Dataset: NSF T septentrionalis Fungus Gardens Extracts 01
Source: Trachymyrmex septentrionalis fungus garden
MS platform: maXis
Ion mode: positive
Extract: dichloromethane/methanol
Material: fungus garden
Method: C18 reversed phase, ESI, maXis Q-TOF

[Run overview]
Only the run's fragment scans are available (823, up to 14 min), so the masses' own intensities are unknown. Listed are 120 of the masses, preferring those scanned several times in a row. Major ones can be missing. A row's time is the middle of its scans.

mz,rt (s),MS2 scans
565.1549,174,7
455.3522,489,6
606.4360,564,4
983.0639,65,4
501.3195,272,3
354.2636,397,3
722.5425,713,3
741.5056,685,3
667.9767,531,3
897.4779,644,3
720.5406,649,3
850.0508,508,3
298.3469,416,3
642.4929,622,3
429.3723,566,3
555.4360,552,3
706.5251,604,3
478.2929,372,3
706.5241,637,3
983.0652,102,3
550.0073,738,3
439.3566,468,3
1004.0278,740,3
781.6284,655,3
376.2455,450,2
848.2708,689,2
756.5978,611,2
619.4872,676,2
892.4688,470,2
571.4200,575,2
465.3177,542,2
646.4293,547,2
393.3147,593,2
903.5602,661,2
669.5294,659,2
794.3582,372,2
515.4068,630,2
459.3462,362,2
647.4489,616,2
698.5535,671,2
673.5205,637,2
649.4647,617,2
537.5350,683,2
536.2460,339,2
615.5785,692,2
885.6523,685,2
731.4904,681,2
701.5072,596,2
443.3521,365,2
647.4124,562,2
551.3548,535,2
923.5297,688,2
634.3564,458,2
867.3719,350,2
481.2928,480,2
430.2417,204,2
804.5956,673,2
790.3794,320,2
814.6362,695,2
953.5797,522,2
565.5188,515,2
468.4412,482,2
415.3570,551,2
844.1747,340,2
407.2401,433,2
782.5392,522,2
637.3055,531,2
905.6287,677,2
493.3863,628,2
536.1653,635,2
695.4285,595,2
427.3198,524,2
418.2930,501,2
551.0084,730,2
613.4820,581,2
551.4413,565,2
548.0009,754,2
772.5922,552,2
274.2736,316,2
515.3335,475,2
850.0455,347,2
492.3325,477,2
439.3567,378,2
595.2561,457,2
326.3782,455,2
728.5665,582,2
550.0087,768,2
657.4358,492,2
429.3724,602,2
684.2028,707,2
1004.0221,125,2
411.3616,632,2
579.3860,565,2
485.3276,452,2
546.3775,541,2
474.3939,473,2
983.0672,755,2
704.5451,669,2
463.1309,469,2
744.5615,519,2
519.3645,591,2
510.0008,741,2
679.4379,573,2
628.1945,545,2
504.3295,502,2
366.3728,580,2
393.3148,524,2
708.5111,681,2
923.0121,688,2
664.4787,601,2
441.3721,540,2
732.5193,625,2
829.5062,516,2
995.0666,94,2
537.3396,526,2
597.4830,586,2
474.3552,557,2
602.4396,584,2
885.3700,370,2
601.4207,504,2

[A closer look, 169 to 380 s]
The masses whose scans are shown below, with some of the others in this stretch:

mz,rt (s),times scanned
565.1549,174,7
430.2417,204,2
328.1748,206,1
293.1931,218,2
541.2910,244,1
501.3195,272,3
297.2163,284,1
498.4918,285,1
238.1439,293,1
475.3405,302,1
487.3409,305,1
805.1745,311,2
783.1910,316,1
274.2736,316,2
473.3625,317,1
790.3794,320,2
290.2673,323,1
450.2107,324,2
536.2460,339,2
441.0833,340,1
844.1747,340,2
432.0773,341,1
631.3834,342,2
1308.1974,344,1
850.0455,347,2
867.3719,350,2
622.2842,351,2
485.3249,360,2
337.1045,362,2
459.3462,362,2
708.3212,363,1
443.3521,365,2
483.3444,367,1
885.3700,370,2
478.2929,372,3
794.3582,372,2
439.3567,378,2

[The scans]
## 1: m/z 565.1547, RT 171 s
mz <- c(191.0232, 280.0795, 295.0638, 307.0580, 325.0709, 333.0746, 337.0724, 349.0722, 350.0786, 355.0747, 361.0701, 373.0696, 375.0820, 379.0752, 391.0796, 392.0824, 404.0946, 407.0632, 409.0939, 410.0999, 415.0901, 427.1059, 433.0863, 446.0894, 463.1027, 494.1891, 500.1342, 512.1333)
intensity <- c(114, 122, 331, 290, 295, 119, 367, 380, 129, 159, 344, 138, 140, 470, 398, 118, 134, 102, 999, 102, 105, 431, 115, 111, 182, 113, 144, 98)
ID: Ion formula C26H29O14+; adduct and structure open.

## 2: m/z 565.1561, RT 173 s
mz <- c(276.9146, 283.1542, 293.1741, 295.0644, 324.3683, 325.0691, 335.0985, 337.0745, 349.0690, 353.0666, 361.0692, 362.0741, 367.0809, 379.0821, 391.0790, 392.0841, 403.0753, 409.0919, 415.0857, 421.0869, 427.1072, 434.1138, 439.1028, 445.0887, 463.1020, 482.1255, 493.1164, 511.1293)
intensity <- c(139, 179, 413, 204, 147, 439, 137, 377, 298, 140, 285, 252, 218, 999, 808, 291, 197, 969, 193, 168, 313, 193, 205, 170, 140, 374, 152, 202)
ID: Ion formula C26H29O14+; adduct and structure open. Much of the strong signal is not assigned to this ion.

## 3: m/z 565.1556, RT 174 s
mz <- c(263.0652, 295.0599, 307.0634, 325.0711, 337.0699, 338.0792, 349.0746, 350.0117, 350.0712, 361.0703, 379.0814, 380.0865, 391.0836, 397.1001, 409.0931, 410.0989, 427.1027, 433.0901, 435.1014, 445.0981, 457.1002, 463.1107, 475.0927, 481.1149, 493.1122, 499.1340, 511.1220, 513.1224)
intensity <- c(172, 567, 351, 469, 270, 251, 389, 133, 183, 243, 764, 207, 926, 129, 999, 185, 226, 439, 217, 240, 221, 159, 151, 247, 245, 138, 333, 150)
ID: Ion formula C26H29O14+; adduct and structure open.

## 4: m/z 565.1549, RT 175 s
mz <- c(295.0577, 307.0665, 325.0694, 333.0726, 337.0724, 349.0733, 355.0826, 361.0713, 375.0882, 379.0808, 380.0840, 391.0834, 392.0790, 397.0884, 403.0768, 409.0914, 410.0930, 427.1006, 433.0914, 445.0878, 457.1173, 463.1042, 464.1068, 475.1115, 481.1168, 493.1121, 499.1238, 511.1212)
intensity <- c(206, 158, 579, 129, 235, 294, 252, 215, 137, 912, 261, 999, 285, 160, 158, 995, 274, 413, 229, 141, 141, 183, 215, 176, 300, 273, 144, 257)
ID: Ion formula C26H29O14+; adduct and structure open. A better scan would help confirm this.

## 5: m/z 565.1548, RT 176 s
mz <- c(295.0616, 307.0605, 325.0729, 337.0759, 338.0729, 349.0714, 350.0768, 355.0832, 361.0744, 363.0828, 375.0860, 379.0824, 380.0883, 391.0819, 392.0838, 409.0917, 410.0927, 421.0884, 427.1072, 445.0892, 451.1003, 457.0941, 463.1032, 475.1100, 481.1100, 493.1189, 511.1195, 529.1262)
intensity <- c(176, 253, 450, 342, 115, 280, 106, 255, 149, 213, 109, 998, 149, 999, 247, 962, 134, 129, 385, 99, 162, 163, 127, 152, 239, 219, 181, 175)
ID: Ion formula C26H29O14+; adduct and structure open. A better scan would help confirm this. Much of the strong signal is not assigned to this ion.

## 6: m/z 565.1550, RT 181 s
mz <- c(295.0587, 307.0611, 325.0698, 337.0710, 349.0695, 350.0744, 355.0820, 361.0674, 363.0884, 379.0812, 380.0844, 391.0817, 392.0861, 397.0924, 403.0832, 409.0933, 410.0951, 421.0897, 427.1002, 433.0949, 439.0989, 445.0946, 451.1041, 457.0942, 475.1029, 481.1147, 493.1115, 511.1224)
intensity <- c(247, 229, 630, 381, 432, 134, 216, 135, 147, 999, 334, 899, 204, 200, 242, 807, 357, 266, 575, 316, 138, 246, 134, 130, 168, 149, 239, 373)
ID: Ion formula C26H29O14+; adduct and structure open.

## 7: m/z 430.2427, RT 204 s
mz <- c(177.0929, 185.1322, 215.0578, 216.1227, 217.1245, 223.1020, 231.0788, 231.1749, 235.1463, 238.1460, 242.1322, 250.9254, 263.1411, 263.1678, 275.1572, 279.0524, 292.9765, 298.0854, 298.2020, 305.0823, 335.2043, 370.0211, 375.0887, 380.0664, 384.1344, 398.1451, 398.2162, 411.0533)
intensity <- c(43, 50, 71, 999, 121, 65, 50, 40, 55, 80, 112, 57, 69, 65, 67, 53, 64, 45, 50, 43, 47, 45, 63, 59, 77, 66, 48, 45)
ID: Best ion formula, uncertain: C21H36NO8+. (p = 0.54).
Annotated peaks:
185.1322 = C14H17+
216.1227 = C10H18NO4+
231.1749 = C16H23O+ (loss of C5H13NO7)
298.2020 = C16H28NO4+ (loss of C5H8O4)
398.2162 = C20H32NO7+ (loss of CH4O)

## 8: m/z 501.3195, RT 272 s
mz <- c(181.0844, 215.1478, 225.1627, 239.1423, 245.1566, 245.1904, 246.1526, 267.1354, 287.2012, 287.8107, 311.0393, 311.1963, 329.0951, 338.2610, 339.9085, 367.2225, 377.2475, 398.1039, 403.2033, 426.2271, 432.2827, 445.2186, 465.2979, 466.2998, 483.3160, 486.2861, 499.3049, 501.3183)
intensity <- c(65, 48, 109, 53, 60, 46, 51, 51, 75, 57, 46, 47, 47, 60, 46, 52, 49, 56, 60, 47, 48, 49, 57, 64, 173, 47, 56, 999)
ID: Best ion formula, uncertain: C30H45O6+. A better scan would help confirm this.

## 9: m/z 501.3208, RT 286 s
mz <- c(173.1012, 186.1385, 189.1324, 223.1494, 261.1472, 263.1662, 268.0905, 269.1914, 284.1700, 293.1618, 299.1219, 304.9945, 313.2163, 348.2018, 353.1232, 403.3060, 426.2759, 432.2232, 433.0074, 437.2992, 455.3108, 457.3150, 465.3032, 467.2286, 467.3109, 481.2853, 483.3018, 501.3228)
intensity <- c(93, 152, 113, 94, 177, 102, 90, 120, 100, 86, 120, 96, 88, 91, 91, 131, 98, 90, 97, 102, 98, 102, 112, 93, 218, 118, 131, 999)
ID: Ion formula C30H45O6+; adduct and structure open. A better scan would help confirm this.

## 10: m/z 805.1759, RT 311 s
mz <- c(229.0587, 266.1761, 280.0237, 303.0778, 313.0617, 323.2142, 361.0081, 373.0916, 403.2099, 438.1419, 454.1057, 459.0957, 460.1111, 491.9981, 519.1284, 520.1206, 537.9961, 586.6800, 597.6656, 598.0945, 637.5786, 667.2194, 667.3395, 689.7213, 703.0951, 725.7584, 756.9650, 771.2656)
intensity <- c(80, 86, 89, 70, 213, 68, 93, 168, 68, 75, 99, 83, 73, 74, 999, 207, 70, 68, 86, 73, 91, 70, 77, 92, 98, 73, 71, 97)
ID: Best ion formula, uncertain: C41H34NaO16+. A better scan would help confirm this. (p = 0.79).
Annotated peaks:
303.0778 = C21H12NaO+
373.0916 = C19H17O8+
519.1284 = C28H23O10+

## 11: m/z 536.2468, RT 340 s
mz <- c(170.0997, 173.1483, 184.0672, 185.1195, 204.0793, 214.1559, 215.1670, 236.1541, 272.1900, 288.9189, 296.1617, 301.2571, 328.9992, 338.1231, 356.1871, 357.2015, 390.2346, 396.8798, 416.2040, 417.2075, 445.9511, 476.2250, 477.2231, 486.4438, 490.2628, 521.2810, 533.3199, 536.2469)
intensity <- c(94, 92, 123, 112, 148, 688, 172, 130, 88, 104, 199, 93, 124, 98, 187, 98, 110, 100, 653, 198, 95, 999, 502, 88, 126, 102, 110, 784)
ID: Best ion formula, uncertain: C25H39NNaO10+. A better scan would help confirm this. (p = 0.78).
Annotated peaks:
185.1195 = C13H15N+•
214.1559 = C13H21NNa+
215.1670 = C15H21N+•
296.1617 = C17H23NNaO2+
338.1231 = C16H20NO7+ (loss of C9H19NaO3)
357.2015 = C20H30NaO4+ (loss of C5H9NO6)
416.2040 = C21H31NNaO6+ (loss of C4H8O4)
476.2250 = C23H35NNaO8+ (loss of C2H4O2)
536.2469 = C25H39NNaO10+ precursor

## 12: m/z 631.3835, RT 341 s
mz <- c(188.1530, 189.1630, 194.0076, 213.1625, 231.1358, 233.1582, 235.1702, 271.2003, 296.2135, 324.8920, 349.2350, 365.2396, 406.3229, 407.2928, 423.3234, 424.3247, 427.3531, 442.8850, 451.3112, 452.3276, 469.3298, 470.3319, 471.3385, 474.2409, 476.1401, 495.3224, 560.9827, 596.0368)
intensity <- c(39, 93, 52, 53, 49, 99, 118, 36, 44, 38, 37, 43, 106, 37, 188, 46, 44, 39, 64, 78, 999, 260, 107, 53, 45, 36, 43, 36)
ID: Best ion formula, uncertain: C36H55O9+. (p = 0.61).
Annotated peaks:
189.1630 = C14H21+
213.1625 = C16H21+
406.3229 = C29H42O+•
423.3234 = C29H43O2+
469.3298 = C30H45O4+ (loss of C6H10O5)

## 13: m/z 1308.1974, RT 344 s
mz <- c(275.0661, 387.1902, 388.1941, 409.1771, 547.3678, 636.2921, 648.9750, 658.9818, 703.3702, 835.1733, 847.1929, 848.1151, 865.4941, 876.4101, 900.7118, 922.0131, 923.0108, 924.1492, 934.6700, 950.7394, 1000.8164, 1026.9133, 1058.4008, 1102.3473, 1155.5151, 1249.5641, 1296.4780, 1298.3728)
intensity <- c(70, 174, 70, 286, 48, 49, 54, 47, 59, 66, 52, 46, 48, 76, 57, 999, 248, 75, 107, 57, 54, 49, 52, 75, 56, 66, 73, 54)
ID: Best ion formula, uncertain: C80H159N2O10+.

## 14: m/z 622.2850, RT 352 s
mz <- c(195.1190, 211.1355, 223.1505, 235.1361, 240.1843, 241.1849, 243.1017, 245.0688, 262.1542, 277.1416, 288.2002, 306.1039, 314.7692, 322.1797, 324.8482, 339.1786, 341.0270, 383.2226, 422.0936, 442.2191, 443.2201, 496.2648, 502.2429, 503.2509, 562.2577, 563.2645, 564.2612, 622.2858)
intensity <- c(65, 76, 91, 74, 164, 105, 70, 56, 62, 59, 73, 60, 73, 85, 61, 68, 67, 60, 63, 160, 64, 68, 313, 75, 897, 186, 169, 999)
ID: Best ion formula, uncertain: C29H45NNaO12+. A better scan would help confirm this.

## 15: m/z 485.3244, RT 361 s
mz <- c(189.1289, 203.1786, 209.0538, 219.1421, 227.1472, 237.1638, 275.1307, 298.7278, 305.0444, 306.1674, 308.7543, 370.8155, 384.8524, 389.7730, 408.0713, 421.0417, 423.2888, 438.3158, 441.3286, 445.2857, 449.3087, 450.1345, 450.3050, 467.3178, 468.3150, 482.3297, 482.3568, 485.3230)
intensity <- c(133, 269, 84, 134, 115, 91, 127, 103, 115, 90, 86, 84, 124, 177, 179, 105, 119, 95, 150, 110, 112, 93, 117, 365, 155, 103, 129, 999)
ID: Ion formula C30H45O5+; adduct and structure open. A better scan would help confirm this.

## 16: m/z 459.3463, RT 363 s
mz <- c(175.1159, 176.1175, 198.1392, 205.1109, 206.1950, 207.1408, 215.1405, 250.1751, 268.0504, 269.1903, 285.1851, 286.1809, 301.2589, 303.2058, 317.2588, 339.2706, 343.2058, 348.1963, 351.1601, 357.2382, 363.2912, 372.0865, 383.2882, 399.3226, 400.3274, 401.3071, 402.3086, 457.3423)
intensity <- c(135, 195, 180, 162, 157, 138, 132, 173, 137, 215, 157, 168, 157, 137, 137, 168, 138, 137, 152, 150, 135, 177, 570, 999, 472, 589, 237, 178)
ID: Best ion formula, uncertain: C29H47O4+. Much of the strong signal is not assigned to this ion.

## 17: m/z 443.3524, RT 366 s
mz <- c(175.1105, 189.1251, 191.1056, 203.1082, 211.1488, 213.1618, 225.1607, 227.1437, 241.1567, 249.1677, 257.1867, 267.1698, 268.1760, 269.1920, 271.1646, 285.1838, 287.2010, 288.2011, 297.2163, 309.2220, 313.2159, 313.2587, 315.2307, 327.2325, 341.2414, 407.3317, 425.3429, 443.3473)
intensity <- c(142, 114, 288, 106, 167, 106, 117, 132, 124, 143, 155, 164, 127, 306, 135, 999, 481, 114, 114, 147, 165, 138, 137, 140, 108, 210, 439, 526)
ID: Precursor loses H2O to 425.3429, 2 H2O to 407.3317. Ranked ion formulas (unconfirmed): C29H47O3+ 0.93. If C29H47O3+: peaks explained: 425.3429 C29H45O2+, 407.3317 C29H43O+, 327.2325 C22H31O2+, 315.2307 C21H31O2+, 313.2159 C21H29O2+, 287.2010 C19H27O2+, 285.1838 C19H25O2+, 227.1437 C16H19O+, 211.1488 C16H19+, 191.1056 C12H15O2+. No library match.

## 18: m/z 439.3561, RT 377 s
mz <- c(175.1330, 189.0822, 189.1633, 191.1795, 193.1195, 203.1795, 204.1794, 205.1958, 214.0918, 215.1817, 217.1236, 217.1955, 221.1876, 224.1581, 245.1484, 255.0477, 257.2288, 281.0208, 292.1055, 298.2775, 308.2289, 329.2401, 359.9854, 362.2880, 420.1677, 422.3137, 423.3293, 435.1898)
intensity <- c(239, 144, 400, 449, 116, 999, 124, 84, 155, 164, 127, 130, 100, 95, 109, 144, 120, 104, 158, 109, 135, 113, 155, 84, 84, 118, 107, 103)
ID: Ion formula C30H47O2+; adduct and structure open.

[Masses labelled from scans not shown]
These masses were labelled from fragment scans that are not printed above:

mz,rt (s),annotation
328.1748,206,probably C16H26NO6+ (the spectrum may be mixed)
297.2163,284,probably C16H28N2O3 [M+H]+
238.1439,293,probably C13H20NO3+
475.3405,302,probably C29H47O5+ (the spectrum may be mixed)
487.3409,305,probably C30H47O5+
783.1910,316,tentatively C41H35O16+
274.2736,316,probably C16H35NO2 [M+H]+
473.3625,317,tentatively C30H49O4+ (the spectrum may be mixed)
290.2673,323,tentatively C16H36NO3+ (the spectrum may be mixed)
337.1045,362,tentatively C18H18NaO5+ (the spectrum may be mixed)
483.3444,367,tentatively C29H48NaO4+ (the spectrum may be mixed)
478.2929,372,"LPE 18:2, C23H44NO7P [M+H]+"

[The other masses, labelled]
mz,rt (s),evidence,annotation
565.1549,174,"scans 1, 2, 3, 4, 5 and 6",probably C26H29O14+
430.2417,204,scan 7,tentatively C21H36NO8+
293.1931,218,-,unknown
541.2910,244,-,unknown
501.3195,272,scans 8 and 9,tentatively C30H45O6+
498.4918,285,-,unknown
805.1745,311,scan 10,tentatively C41H34NaO16+
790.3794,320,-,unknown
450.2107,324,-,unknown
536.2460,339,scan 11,tentatively C25H39NNaO10+
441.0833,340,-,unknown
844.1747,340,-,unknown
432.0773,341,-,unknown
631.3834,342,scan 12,tentatively C36H55O9+
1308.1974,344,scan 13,tentatively C80H159N2O10+
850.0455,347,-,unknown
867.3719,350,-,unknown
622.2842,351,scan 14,tentatively C29H45NNaO12+
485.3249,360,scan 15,probably C30H45O5+
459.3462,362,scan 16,tentatively C29H47O4+ (the spectrum may be mixed)
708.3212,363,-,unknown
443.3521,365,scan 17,unknown
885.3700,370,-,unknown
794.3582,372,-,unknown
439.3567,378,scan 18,probably C30H47O2+